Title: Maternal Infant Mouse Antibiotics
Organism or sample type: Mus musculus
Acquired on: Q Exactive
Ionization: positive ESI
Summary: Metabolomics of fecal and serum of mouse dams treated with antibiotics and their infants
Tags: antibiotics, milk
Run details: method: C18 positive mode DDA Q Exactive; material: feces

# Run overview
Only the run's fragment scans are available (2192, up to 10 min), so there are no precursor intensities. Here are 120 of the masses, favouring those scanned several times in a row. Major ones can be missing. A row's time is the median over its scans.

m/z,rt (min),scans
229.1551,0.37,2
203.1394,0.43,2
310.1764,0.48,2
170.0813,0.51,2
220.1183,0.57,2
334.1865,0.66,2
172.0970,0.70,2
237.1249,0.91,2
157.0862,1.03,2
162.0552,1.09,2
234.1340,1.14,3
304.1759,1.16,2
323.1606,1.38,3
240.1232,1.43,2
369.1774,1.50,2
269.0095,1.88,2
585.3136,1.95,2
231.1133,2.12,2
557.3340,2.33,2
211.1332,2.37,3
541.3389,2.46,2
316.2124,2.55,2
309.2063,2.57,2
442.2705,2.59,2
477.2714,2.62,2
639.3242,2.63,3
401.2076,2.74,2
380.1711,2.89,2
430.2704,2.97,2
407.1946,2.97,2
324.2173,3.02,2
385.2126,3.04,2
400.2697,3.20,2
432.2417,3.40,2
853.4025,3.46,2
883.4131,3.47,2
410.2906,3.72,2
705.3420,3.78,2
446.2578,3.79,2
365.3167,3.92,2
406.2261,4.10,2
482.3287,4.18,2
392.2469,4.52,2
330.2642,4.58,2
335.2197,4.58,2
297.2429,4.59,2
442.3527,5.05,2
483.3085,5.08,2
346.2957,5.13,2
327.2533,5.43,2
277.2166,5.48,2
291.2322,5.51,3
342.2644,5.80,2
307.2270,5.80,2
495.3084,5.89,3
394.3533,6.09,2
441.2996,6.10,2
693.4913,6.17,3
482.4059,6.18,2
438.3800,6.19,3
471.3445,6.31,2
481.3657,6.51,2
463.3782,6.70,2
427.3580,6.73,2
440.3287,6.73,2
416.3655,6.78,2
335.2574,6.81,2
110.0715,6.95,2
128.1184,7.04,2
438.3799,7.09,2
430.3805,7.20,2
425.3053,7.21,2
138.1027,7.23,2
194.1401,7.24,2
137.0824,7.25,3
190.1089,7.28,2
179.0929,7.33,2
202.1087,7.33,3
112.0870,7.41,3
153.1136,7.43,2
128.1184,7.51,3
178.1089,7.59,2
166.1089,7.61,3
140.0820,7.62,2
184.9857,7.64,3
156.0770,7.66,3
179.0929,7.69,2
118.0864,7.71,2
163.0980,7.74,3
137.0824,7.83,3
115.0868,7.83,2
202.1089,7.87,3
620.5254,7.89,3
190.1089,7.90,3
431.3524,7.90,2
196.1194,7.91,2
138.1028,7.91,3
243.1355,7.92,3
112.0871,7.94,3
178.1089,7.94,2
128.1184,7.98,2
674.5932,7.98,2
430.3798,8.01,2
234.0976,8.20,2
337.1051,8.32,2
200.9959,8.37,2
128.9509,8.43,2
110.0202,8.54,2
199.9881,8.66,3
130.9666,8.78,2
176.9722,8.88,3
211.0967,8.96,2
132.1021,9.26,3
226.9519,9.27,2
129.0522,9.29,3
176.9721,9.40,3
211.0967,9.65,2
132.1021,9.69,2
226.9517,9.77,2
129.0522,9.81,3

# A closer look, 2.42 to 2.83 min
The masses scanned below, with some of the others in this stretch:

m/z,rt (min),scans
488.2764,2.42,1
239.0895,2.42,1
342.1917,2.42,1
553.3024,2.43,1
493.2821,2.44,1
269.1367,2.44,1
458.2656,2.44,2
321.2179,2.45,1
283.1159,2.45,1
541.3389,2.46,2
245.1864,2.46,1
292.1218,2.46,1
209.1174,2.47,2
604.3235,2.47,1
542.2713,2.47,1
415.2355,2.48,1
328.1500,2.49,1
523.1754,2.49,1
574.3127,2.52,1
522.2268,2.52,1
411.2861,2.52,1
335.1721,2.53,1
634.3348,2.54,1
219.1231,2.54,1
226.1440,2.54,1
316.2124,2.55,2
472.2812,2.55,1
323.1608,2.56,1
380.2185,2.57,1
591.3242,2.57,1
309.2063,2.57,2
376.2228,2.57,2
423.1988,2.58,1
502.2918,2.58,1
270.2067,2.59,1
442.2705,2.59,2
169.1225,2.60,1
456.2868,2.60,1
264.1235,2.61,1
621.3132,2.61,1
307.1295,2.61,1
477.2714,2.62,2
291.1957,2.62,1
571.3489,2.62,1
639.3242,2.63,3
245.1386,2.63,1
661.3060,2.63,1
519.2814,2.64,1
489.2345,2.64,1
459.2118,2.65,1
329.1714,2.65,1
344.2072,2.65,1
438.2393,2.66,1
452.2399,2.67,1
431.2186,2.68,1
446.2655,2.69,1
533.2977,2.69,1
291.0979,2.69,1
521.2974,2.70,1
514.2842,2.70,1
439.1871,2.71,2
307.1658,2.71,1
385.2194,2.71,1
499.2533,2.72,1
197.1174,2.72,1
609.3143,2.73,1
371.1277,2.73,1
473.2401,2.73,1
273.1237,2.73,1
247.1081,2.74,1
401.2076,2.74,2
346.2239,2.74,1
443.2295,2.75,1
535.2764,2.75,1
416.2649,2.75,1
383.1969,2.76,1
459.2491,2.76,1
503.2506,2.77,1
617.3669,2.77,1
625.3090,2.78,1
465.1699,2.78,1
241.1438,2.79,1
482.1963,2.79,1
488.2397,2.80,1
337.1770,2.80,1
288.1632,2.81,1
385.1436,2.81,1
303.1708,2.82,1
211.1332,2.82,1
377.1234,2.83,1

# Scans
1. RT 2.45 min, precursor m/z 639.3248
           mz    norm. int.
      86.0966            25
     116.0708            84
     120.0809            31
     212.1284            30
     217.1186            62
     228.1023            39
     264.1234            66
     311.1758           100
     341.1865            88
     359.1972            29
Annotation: Ion C30H47N4O11+, likely [M+H]+ of C30H46N4O11; structure open. Confidence 0.90.
Annotated peaks:
86.0966 = C5H12N+
116.0708 = C5H10NO2+
120.0809 = C8H10N+
212.1284 = C11H18NO3+
217.1186 = C9H17N2O4+
228.1023 = C14H14NO2+
264.1234 = C14H18NO4+
311.1758 = C19H23N2O2+
341.1865 = C20H25N2O3+
359.1972 = C20H27N2O4+
Candidates for C30H46N4O11 [M+H]+, with the chance of each:
CC(C)CC(NC(=O)C(Cc1ccccc1)NCC(=O)C(O)C(O)C(O)CO)C(=O)NC(C(=O)N1CCCC1C(=O)O)C(C)O (in silico): 0.11
something else: 0.89

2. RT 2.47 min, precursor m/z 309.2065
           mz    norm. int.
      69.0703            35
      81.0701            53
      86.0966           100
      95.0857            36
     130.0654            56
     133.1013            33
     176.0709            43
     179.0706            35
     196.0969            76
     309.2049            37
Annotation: Low-mass fragments fit 133.1013 C10H13+, 130.0654 C9H8N+, 95.0857 C7H11+, 86.0966 C5H12N+, 81.0701 C6H9+, 69.0703 C5H9+.

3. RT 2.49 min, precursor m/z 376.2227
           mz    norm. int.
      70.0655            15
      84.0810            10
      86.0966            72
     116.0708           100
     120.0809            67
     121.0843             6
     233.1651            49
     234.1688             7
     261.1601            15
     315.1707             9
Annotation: Tentatively Leu-Phe-Pro, CC(C)CC(N)C(=O)NC(Cc1ccccc1)C(=O)N1CCCC1C(=O)O or a related isomer (C20H29N3O4, [M+H]+). Confidence 0.52.
Annotated peaks:
70.0655 = C4H8N+
84.0810 = C5H10N+
86.0966 = C5H12N+
116.0708 = C5H10NO2+
120.0809 = C8H10N+
233.1651 = C14H21N2O+
261.1601 = C15H21N2O2+
315.1707 = C18H23N2O3+
Candidates for C20H29N3O4 [M+H]+, with the chance of each:
Leu-Phe-Pro, CC(C)CC(N)C(=O)NC(Cc1ccccc1)C(=O)N1CCCC1C(=O)O: 0.07
Ile-Phe-Pro, CCC(C)C(N)C(=O)NC(Cc1ccccc1)C(=O)N1CCCC1C(=O)O: 0.03
something else: 0.90

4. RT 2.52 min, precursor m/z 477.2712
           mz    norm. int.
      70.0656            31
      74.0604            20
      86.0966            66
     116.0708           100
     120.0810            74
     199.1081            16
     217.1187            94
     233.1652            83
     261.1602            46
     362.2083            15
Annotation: Ion C24H37N4O6+, likely [M+H]+ of C24H36N4O6; structure open. Confidence 1.00.
Annotated peaks:
70.0656 = C4H8N+
74.0604 = C3H8NO+
86.0966 = C5H12N+
116.0708 = C5H10NO2+
120.0810 = C8H10N+
199.1081 = C9H15N2O3+
217.1187 = C9H17N2O4+
233.1652 = C14H21N2O+
261.1602 = C15H21N2O2+
362.2083 = C19H28N3O4+

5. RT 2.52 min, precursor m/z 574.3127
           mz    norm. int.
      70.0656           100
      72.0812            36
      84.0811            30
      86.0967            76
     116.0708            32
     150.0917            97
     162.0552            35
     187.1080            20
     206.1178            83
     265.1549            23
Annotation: Tentative formulas, best first: C30H44N3O8+, score 0.64. Assuming C30H44N3O8+: assigned product ions: 265.1549 C14H21N2O3+, 206.1178 C12H16NO2+, 187.1080 C8H15N2O3+, 162.0552 C9H8NO2+, 150.0917 C9H12NO+, 116.0708 C5H10NO2+, 86.0967 C5H12N+, 84.0811 C5H10N+, 72.0812 C4H10N+, 70.0656 C4H8N+.

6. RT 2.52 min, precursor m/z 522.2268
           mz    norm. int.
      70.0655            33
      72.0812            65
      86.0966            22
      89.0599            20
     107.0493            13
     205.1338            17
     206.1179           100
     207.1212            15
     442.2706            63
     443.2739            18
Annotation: Tentative formulas, best first: C25H36N3O7S+, score 0.09. Mass differences fit SO3 to 442.2706. Low-mass fragments fit 107.0493 C7H7O+, 89.0599 C4H9O2+, 86.0966 C5H12N+, 72.0812 C4H10N+, 70.0655 C4H8N+.

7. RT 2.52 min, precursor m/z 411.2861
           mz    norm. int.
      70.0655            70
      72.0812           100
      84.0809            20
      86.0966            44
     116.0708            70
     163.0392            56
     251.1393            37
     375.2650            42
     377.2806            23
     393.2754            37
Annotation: Ion C22H39N2O5+, likely [M+H]+ of C22H38N2O5; structure open. Confidence 0.79.
Annotated peaks:
70.0655 = C4H8N+
72.0812 = C4H10N+
84.0809 = C5H10N+
86.0966 = C5H12N+
116.0708 = C5H10NO2+
163.0392 = C9H7O3+
251.1393 = C13H19N2O3+
375.2650 = C22H35N2O3+
393.2754 = C22H37N2O4+

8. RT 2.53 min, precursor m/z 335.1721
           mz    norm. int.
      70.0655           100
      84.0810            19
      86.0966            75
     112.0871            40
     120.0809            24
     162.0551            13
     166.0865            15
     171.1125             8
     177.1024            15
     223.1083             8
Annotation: Tentative composition C16H23N4O4+. Confidence 0.66.
Annotated peaks:
70.0655 = C4H8N+
84.0810 = C5H10N+
86.0966 = C5H12N+
112.0871 = C5H10N3+
120.0809 = C8H10N+
162.0551 = C9H8NO2+
166.0865 = C9H12NO2+
171.1125 = C8H15N2O2+
177.1024 = C10H13N2O+
223.1083 = C11H15N2O3+

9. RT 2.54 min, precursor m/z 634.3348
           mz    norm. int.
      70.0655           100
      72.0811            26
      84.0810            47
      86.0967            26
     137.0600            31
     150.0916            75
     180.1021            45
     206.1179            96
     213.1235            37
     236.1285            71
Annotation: Tentative formulas, best first: C32H48N3O10+, score 0.12. Low-mass fragments fit 150.0916 C9H12NO+, 137.0600 C8H9O2+, 86.0967 C5H12N+, 84.0810 C5H10N+, 72.0811 C4H10N+, 70.0655 C4H8N+.

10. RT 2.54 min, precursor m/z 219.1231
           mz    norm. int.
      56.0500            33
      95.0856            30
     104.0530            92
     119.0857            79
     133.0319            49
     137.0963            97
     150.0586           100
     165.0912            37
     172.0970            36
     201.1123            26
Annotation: Composition C10H19O5+; not identified further. Confidence 1.00.
Annotated peaks:
95.0856 = C7H11+
119.0857 = C9H11+
137.0963 = C9H13O+
165.0912 = C10H13O2+
201.1123 = C10H17O4+

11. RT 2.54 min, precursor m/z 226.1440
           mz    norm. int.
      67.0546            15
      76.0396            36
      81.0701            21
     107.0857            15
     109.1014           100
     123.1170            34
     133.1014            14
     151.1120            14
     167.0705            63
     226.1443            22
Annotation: Composition C12H20NO3+; not identified further. Confidence 1.00.
Annotated peaks:
67.0546 = C5H7+
76.0396 = C2H6NO2+
81.0701 = C6H9+
107.0857 = C8H11+
109.1014 = C8H13+
123.1170 = C9H15+
133.1014 = C10H13+
151.1120 = C10H15O+
167.0705 = C9H11O3+
226.1443 = C12H20NO3+ precursor

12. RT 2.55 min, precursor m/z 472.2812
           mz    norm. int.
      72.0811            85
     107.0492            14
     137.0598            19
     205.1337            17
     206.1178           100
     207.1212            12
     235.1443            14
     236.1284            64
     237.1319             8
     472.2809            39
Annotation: Ion C26H38N3O5+, likely [M+H]+ of C26H37N3O5; structure open. Confidence 0.94. Class: Phenols.
Annotated peaks:
72.0811 = C4H10N+
107.0492 = C7H7O+
137.0598 = C8H9O2+
205.1337 = C12H17N2O+
206.1178 = C12H16NO2+
235.1443 = C13H19N2O2+
236.1284 = C13H18NO3+
472.2809 = C26H38N3O5+ precursor
Candidates for C26H37N3O5 [M+H]+, with the chance of each:
COc1cc(CCC(=O)NCCCN(CCCCN)C(=O)CCc2ccc(O)cc2)ccc1O (in silico): 0.12
COc1cc(CCC(=O)N(CCCCN)CCCNC(=O)CCc2ccc(O)cc2)ccc1O (in silico): 0.05
something else: 0.83

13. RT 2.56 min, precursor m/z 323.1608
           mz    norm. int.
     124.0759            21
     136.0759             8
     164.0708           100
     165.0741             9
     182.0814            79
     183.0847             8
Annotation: Tentative composition C16H23N2O5+. Confidence 0.51.
Annotated peaks:
124.0759 = C7H10NO+
136.0759 = C8H10NO+
164.0708 = C9H10NO2+
182.0814 = C9H12NO3+

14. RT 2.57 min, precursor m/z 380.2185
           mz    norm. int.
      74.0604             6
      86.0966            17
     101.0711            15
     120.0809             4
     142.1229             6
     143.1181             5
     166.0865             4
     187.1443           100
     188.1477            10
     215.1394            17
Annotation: Ion C19H30N3O5+, likely [M+H]+ of C19H29N3O5; structure open. Confidence 1.00. Class: Polypeptides.
Annotated peaks:
74.0604 = C3H8NO+
86.0966 = C5H12N+
101.0711 = C4H9N2O+
120.0809 = C8H10N+
142.1229 = C8H16NO+
143.1181 = C7H15N2O+
166.0865 = C9H12NO2+
187.1443 = C9H19N2O2+
215.1394 = C10H19N2O3+
Candidates for C19H29N3O5 [M+H]+, with the chance of each:
Thr-Ile-Phe, CCC(C)C(NC(=O)C(N)C(C)O)C(=O)NC(Cc1ccccc1)C(=O)O: 0.44
Thr-Leu-Phe, CC(C)CC(NC(=O)C(N)C(C)O)C(=O)NC(Cc1ccccc1)C(=O)O: 0.07
something else: 0.49

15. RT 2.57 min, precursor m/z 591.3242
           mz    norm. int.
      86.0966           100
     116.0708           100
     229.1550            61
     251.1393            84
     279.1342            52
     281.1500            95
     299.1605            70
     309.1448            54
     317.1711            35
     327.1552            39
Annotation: Ion C26H47N4O11+, likely [M+H]+ of C26H46N4O11; structure open. Confidence 0.76.
Annotated peaks:
86.0966 = C5H12N+
116.0708 = C5H10NO2+
229.1550 = C11H21N2O3+
251.1393 = C13H19N2O3+
279.1342 = C14H19N2O4+
281.1500 = C14H21N2O4+
299.1605 = C14H23N2O5+
309.1448 = C15H21N2O5+
317.1711 = C14H25N2O6+
327.1552 = C15H23N2O6+

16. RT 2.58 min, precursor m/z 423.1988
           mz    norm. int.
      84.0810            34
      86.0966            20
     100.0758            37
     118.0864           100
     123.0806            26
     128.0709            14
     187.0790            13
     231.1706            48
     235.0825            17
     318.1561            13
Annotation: Ion C18H35N2O5S2+, likely [M+H]+ of C18H34N2O5S2; structure open. This scan alone may not settle the call. Confidence 0.75.
Annotated peaks:
84.0810 = C5H10N+
86.0966 = C5H12N+
100.0758 = C5H10NO+
118.0864 = C5H12NO2+
123.0806 = C8H11O+
128.0709 = C6H10NO2+
187.0790 = C9H15O2S+
231.1706 = C11H23N2O3+
235.0825 = C10H19O2S2+
318.1561 = C15H28NO2S2+

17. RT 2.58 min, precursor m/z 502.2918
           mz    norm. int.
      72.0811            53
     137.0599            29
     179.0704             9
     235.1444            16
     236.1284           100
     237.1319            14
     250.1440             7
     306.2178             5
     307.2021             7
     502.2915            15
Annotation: Ion C27H40N3O6+, likely [M+H]+ of C27H39N3O6; structure open. Confidence 0.98.
Annotated peaks:
72.0811 = C4H10N+
137.0599 = C8H9O2+
179.0704 = C10H11O3+
235.1444 = C13H19N2O2+
236.1284 = C13H18NO3+
250.1440 = C14H20NO3+
306.2178 = C17H28N3O2+
307.2021 = C17H27N2O3+
502.2915 = C27H40N3O6+ precursor
Candidates for C27H39N3O6 [M+H]+, with the chance of each:
COc1cc(CCC(=O)NCCCCNCCCNC(=O)CCc2ccc(O)c(OC)c2)ccc1O (in silico): 0.16
COc1ccc(CCC(=O)NCCCCNCCCNC(=O)CCc2ccc(OC)c(O)c2)cc1O (in silico): 0.03
something else: 0.81

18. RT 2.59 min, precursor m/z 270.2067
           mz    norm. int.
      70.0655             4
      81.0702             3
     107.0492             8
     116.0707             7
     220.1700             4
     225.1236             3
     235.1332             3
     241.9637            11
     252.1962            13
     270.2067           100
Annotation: Composition C15H28NO3+; not identified further. Confidence 1.00.
Annotated peaks:
81.0702 = C6H9+
107.0492 = C7H7O+
220.1700 = C14H22NO+
252.1962 = C15H26NO2+
270.2067 = C15H28NO3+ precursor

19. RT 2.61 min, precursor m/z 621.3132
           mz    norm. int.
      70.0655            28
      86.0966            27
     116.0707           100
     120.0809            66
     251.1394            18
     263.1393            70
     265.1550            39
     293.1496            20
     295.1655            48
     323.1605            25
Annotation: Appears at about the same time as scan 1, and together they fit one molecule, C30H46N4O11, as [M+H]+ there and [M+H-H2O]+ here. That would make the ion C30H45N4O10+.
Annotated peaks:
70.0655 = C4H8N+
86.0966 = C5H12N+
116.0707 = C5H10NO2+
120.0809 = C8H10N+
251.1394 = C13H19N2O3+
263.1393 = C14H19N2O3+
265.1550 = C14H21N2O3+
293.1496 = C15H21N2O4+
295.1655 = C15H23N2O4+
323.1605 = C16H23N2O5+

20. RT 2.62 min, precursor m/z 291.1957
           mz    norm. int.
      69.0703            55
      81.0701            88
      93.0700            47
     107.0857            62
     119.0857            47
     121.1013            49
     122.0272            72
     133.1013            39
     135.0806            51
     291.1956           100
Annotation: Composition C18H27O3+; not identified further. Confidence 1.00.
Annotated peaks:
69.0703 = C5H9+
81.0701 = C6H9+
93.0700 = C7H9+
107.0857 = C8H11+
119.0857 = C9H11+
133.1013 = C10H13+
135.0806 = C9H11O+
291.1956 = C18H27O3+ precursor

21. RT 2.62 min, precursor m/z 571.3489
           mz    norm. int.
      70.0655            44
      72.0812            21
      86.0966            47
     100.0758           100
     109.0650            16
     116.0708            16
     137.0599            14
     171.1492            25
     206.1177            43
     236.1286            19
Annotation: Low-mass fragments fit 171.1492 C9H19N2O+, 137.0599 C8H9O2+, 116.0708 C5H10NO2+, 109.0650 C7H9O+, 100.0758 C5H10NO+, 86.0966 C5H12N+, 72.0812 C4H10N+, 70.0655 C4H8N+.

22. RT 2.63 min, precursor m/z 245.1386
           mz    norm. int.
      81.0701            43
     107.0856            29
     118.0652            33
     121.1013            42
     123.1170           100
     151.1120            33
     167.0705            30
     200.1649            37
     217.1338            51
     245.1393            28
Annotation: Low-mass fragments fit 151.1120 C10H15O+, 123.1170 C9H15+, 118.0652 C8H8N+, 107.0856 C8H11+, 81.0701 C6H9+.

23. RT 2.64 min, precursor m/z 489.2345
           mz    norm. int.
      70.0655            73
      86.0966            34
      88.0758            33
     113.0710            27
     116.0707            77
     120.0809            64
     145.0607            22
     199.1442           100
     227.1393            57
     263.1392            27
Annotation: Tentative composition C24H33N4O7+. Another ion of the same compound would help confirm this. Confidence 0.71.
Annotated peaks:
70.0655 = C4H8N+
86.0966 = C5H12N+
88.0758 = C4H10NO+
113.0710 = C5H9N2O+
116.0707 = C5H10NO2+
120.0809 = C8H10N+
145.0607 = C5H9N2O3+
199.1442 = C10H19N2O2+
227.1393 = C11H19N2O3+
263.1392 = C14H19N2O3+

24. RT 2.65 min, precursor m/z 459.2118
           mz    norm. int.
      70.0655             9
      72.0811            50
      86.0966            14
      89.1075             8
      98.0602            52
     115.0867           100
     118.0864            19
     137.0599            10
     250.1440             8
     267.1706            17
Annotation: Tentative composition C24H31N2O7+. This scan alone may not settle the call. Confidence 0.57.
Annotated peaks:
70.0655 = C4H8N+
72.0811 = C4H10N+
86.0966 = C5H12N+
89.1075 = C4H13N2+
98.0602 = C5H8NO+
115.0867 = C5H11N2O+
118.0864 = C5H12NO2+
137.0599 = C8H9O2+
250.1440 = C14H20NO3+
267.1706 = C14H23N2O3+

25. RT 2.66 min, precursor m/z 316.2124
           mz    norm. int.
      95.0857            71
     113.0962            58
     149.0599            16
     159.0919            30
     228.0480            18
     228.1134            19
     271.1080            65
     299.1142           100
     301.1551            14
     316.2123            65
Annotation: Tentative composition C16H30NO5+. This spectrum alone may not be enough to confirm it. Some main peaks are unassigned, so the spectrum may be mixed.

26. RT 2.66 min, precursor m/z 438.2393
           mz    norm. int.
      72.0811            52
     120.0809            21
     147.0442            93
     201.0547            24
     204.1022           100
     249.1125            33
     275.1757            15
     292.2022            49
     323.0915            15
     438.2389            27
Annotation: Tentatively Dicoumaroyl Spermidine, O=C(C=Cc1ccc(O)cc1)NCCCCNCCCNC(=O)C=Cc1ccc(O)cc1 or a related isomer (C25H31N3O4, [M+H]+). Confidence 0.60.
Annotated peaks:
72.0811 = C4H10N+
120.0809 = C8H10N+
147.0442 = C9H7O2+
201.0547 = C12H9O3+
204.1022 = C12H14NO2+
249.1125 = C14H17O4+
275.1757 = C16H23N2O2+
292.2022 = C16H26N3O2+
438.2389 = C25H32N3O4+ precursor
Candidates for C25H31N3O4 [M+H]+, with the chance of each:
Dicoumaroyl Spermidine, O=C(C=Cc1ccc(O)cc1)NCCCCNCCCNC(=O)C=Cc1ccc(O)cc1: 0.50
O=C1CC(c2ccc(O)cc2)NCCCN(C(=O)C=Cc2ccc(O)cc2)CCCCN1: 0.09
O=C1CC(c2ccc(O)cc2)NCCCCN(C(=O)C=Cc2ccc(O)cc2)CCCN1 (in silico): 0.03
something else: 0.38

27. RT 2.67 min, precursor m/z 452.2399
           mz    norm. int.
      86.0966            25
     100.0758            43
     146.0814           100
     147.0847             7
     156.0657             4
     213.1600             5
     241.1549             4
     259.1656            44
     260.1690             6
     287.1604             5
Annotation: Ion C22H34N3O7+, likely [M+H]+ of C22H33N3O7; structure open. Confidence 0.90.
Annotated peaks:
86.0966 = C5H12N+
100.0758 = C5H10NO+
146.0814 = C6H12NO3+
213.1600 = C11H21N2O2+
241.1549 = C12H21N2O3+
259.1656 = C12H23N2O4+
287.1604 = C13H23N2O5+

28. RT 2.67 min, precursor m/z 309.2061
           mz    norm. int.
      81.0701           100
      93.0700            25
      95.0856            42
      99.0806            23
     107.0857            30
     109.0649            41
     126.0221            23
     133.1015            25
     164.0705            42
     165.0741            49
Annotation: Low-mass fragments fit 133.1015 C10H13+, 109.0649 C7H9O+, 107.0857 C8H11+, 99.0806 C6H11O+, 95.0856 C7H11+, 93.0700 C7H9+, 81.0701 C6H9+.

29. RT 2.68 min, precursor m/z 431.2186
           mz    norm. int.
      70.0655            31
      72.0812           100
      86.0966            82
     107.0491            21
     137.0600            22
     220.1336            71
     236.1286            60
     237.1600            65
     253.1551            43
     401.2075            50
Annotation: Ion C23H31N2O6+, likely [M+H]+ of C23H30N2O6; structure open. Confidence 0.76.
Annotated peaks:
70.0655 = C4H8N+
72.0812 = C4H10N+
86.0966 = C5H12N+
107.0491 = C7H7O+
137.0600 = C8H9O2+
220.1336 = C13H18NO2+
236.1286 = C13H18NO3+
237.1600 = C13H21N2O2+
253.1551 = C13H21N2O3+
401.2075 = C22H29N2O5+

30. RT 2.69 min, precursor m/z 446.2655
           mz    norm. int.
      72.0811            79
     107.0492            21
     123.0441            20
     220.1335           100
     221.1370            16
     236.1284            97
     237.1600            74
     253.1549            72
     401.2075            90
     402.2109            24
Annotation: Tentative composition C24H36N3O5+. Confidence 0.83.
Annotated peaks:
72.0811 = C4H10N+
107.0492 = C7H7O+
123.0441 = C7H7O2+
220.1335 = C13H18NO2+
236.1284 = C13H18NO3+
237.1600 = C13H21N2O2+
253.1549 = C13H21N2O3+
401.2075 = C22H29N2O5+

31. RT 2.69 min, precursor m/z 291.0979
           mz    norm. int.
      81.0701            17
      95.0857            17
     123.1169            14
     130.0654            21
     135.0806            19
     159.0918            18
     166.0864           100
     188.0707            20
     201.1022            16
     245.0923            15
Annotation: [M+H]+ of C14H14N2O5; best candidate, uncertain: Malonyltryptophan, O=C(O)CC(=O)NC(Cc1c[nH]c2ccccc12)C(=O)O. Confidence 0.63. Class: Carboxylic acids and derivatives. This scan alone may not settle the call.
Annotated peaks:
81.0701 = C6H9+
95.0857 = C7H11+
130.0654 = C9H8N+
135.0806 = C9H11O+
159.0918 = C10H11N2+
166.0864 = C9H12NO2+
188.0707 = C11H10NO2+
201.1022 = C12H13N2O+
245.0923 = C13H13N2O3+
Candidates for C14H14N2O5 [M+H]+, with the chance of each:
Malonyltryptophan, O=C(O)CC(=O)NC(Cc1c[nH]c2ccccc12)C(=O)O: 0.63
something else: 0.37

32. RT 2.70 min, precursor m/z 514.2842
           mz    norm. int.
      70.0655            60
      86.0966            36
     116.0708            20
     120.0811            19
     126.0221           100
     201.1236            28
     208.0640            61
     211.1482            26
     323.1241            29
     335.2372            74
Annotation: Composition C26H44NO7S+; not identified further. Confidence 0.98. Class: Steroids and steroid derivatives. This scan alone may not settle the call.
Annotated peaks:
70.0655 = C4H8N+
86.0966 = C5H12N+
116.0708 = C5H10NO2+
120.0811 = C8H10N+
126.0221 = C2H8NO3S+
208.0640 = C7H14NO4S+
211.1482 = C16H19+
335.2372 = C24H31O+

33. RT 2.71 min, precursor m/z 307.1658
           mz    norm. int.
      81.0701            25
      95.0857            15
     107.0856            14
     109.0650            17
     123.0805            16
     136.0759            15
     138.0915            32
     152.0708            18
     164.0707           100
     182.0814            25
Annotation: Tentative composition C16H23N2O4+. Confidence 0.59.
Annotated peaks:
81.0701 = C6H9+
95.0857 = C7H11+
107.0856 = C8H11+
109.0650 = C7H9O+
123.0805 = C8H11O+
136.0759 = C8H10NO+
138.0915 = C8H12NO+
152.0708 = C8H10NO2+
164.0707 = C9H10NO2+
182.0814 = C9H12NO3+

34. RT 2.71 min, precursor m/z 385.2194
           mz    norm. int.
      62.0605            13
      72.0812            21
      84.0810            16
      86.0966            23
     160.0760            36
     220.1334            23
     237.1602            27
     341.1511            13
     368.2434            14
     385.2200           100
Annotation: Low-mass fragments fit 86.0966 C5H12N+, 84.0810 C5H10N+, 72.0812 C4H10N+, 62.0605 C2H8NO+.

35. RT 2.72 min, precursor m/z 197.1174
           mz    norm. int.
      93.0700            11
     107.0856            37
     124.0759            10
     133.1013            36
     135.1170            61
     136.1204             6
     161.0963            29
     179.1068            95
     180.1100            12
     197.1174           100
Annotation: Level 2: Loliolide | C11H16O3 | [M+H]+ | CC1(C)CC(O)CC2(C)OC(=O)C=C12.
Annotated peaks:
93.0700 = C7H9+
107.0856 = C8H11+
133.1013 = C10H13+
135.1170 = C10H15+
161.0963 = C11H13O+
179.1068 = C11H15O2+
197.1174 = C11H17O3+ precursor

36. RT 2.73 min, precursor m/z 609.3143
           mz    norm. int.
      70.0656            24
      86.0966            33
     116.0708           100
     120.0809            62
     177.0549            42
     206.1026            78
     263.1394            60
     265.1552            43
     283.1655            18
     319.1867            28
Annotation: Ion C29H45N4O10+, likely [M+H]+ of C29H44N4O10; structure open. Confidence 0.89.
Annotated peaks:
70.0656 = C4H8N+
86.0966 = C5H12N+
116.0708 = C5H10NO2+
120.0809 = C8H10N+
177.0549 = C10H9O3+
206.1026 = C8H16NO5+
263.1394 = C14H19N2O3+
265.1552 = C14H21N2O3+
283.1655 = C14H23N2O4+
319.1867 = C14H27N2O6+

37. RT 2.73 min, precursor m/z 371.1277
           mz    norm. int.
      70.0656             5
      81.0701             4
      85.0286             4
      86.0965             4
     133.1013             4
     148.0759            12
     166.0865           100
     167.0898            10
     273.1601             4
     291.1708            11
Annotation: Tentative formulas, best first: C16H23N2O6S+, score 0.71; C19H20ClN4O2+, score 0.08. The first would be C16H22N2O6S as [M+H]+. Assuming C16H23N2O6S+: fragments: 291.1708 C16H23N2O3+, 273.1601 C16H21N2O2+, 166.0865 C9H12NO2+, 148.0759 C9H10NO+, 81.0701 C6H9+, 70.0656 C4H8N+. Mass differences fit SO3 to 291.1708.

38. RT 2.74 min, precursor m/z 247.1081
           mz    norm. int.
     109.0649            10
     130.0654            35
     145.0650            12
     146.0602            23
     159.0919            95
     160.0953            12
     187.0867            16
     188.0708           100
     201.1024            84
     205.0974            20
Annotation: [M+H]+ of C13H14N2O3. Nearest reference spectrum N-Acetyltryptophan, CC(O)=NC(Cc1c[nH]c2ccccc12)C(=O)O; the fit is partial, so an isomer is as likely.
Annotated peaks:
130.0654 = C9H8N+
146.0602 = C9H8NO+
159.0919 = C10H11N2+
187.0867 = C11H11N2O+
188.0708 = C11H10NO2+
201.1024 = C12H13N2O+
205.0974 = C11H13N2O2+

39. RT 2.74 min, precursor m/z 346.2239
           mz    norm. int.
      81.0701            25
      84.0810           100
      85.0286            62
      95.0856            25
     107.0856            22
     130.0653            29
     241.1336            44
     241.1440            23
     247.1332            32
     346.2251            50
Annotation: Lipid: CAR 10:1;O2 (C17H31NO6, [M+H]+).
Annotated peaks:
81.0701 = C6H9+
84.0810 = C5H10N+
85.0286 = C4H5O2+
95.0856 = C7H11+
107.0856 = C8H11+
130.0653 = C9H8N+
241.1440 = C13H21O4+
247.1332 = C15H19O3+
346.2251 = C17H32NO6+ precursor

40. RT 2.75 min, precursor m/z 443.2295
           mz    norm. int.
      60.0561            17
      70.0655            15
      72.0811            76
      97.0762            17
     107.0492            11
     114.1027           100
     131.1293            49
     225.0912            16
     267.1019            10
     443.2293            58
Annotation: Ion C23H31N4O5+, likely [M+H]+ of C23H30N4O5; structure open. Confidence 0.99.
Annotated peaks:
70.0655 = C4H8N+
72.0811 = C4H10N+
97.0762 = C5H9N2+
107.0492 = C7H7O+
114.1027 = C5H12N3+
131.1293 = C5H15N4+
225.0912 = C15H13O2+
267.1019 = C17H15O3+
443.2293 = C23H31N4O5+ precursor

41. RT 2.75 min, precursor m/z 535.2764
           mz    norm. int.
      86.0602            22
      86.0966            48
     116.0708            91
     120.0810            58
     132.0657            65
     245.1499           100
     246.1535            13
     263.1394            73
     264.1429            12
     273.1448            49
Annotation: Ion C26H39N4O8+, likely [M+H]+ of C26H38N4O8; structure open. Confidence 0.94.
Annotated peaks:
86.0602 = C4H8NO+
86.0966 = C5H12N+
116.0708 = C5H10NO2+
120.0810 = C8H10N+
132.0657 = C5H10NO3+
245.1499 = C11H21N2O4+
263.1394 = C14H19N2O3+
273.1448 = C12H21N2O5+

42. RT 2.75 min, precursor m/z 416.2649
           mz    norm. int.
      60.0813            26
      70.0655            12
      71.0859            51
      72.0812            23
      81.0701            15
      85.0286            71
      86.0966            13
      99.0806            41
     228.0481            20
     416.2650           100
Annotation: Tentatively the lipid CAR 14:2;O3 (C21H37NO7, [M+H]+). Confidence 0.57.
Annotated peaks:
60.0813 = C3H10N+
70.0655 = C4H8N+
71.0859 = C5H11+
72.0812 = C4H10N+
81.0701 = C6H9+
85.0286 = C4H5O2+
86.0966 = C5H12N+
99.0806 = C6H11O+
416.2650 = C21H38NO7+ precursor

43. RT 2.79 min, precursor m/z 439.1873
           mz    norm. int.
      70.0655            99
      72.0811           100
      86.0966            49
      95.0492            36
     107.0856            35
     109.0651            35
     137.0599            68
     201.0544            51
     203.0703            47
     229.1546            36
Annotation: Ion C24H27N2O6+, likely [M+H]+ of C24H26N2O6; structure open. This scan alone may not settle the call. Confidence 0.80.
Annotated peaks:
70.0655 = C4H8N+
72.0811 = C4H10N+
86.0966 = C5H12N+
95.0492 = C6H7O+
107.0856 = C8H11+
109.0651 = C7H9O+
137.0599 = C8H9O2+
201.0544 = C12H9O3+
203.0703 = C12H11O3+

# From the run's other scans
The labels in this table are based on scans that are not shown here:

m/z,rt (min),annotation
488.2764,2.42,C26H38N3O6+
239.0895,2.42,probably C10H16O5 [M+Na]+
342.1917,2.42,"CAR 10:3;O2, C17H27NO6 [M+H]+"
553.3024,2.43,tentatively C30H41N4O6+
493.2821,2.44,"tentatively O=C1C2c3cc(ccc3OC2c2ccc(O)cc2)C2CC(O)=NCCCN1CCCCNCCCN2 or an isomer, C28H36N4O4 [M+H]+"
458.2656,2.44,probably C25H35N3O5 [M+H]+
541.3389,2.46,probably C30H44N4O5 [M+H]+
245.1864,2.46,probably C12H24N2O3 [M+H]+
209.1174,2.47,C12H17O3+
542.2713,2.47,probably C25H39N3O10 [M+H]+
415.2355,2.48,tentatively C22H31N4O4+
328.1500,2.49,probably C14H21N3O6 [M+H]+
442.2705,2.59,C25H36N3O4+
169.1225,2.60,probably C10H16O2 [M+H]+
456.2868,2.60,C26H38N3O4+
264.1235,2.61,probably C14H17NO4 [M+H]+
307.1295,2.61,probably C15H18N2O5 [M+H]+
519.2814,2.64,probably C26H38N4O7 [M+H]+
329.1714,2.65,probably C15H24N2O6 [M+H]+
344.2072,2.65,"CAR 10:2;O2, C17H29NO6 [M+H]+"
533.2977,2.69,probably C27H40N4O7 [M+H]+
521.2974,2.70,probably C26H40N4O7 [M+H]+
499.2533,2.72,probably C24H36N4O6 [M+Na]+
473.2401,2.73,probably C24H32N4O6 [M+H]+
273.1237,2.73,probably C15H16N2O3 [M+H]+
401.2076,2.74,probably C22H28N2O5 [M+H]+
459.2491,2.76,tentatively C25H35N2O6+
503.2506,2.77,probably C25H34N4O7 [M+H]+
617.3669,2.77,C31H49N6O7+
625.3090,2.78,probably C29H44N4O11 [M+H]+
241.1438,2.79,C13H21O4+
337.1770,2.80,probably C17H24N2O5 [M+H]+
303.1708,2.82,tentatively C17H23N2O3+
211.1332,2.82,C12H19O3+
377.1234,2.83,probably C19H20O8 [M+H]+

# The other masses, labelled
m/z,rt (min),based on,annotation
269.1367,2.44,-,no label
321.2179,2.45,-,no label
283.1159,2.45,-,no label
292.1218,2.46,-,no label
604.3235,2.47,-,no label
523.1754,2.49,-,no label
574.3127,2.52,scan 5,no label
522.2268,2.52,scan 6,no label
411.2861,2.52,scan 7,probably C22H38N2O5 [M+H]+
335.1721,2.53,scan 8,tentatively C16H23N4O4+
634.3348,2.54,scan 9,no label
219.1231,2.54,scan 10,C10H19O5+
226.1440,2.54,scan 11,C12H20NO3+
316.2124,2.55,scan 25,tentatively C16H30NO5+ (the spectrum may be mixed)
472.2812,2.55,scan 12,probably C26H37N3O5 [M+H]+
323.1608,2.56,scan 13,tentatively C16H23N2O5+
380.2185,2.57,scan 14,probably C19H29N3O5 [M+H]+
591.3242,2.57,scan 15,probably C26H46N4O11 [M+H]+
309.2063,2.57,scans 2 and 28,no label
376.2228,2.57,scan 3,"tentatively Leu-Phe-Pro or an isomer, C20H29N3O4 [M+H]+"
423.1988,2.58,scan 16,probably C18H34N2O5S2 [M+H]+
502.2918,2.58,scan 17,probably C27H39N3O6 [M+H]+
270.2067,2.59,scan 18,C15H28NO3+
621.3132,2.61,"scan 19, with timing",probably [M+H-H2O]+ of the molecule that gives 639.3242 (C30H46N4O11)
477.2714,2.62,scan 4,probably C24H36N4O6 [M+H]+
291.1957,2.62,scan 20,C18H27O3+
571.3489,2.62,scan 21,no label
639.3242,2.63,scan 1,probably C30H46N4O11 [M+H]+
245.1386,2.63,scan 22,no label
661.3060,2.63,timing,probably [M+Na]+ of the molecule that gives 639.3242 (C30H46N4O11)
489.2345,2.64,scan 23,tentatively C24H33N4O7+
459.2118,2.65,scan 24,tentatively C24H31N2O7+
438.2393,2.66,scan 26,"tentatively Dicoumaroyl Spermidine or an isomer, C25H31N3O4 [M+H]+"
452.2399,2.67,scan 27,probably C22H33N3O7 [M+H]+
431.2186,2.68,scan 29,probably C23H30N2O6 [M+H]+
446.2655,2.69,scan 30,tentatively C24H36N3O5+
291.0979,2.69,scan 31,"tentatively Malonyltryptophan, C14H14N2O5 [M+H]+"
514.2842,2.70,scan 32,probably C26H44NO7S+
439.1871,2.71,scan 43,probably C24H26N2O6 [M+H]+
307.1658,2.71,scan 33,tentatively C16H23N2O4+
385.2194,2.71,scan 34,no label
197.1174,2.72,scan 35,"putatively Loliolide, C11H16O3 [M+H]+"
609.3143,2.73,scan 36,probably C29H44N4O10 [M+H]+
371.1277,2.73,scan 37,no label
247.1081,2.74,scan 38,"tentatively N-Acetyltryptophan or an isomer, C13H14N2O3 [M+H]+"
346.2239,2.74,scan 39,"CAR 10:1;O2, C17H31NO6 [M+H]+"
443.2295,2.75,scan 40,probably C23H30N4O5 [M+H]+
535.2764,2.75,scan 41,probably C26H38N4O8 [M+H]+
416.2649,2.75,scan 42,"tentatively CAR 14:2;O3, C21H37NO7 [M+H]+"
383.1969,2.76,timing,probably [M+H-H2O]+ of the molecule that gives 401.2076 (C22H28N2O5)
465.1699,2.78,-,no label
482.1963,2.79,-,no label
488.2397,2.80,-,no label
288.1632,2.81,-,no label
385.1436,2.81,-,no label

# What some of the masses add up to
- At 2.63 min, 3 masses probably come from one molecule, C30H46N4O11: 639.3242 [M+H]+, 661.3060 [M+Na]+ and 621.3132 [M+H-H2O]+.
- At 2.74 min, 2 masses probably come from one molecule, C22H28N2O5: 401.2076 [M+H]+ and 383.1969 [M+H-H2O]+.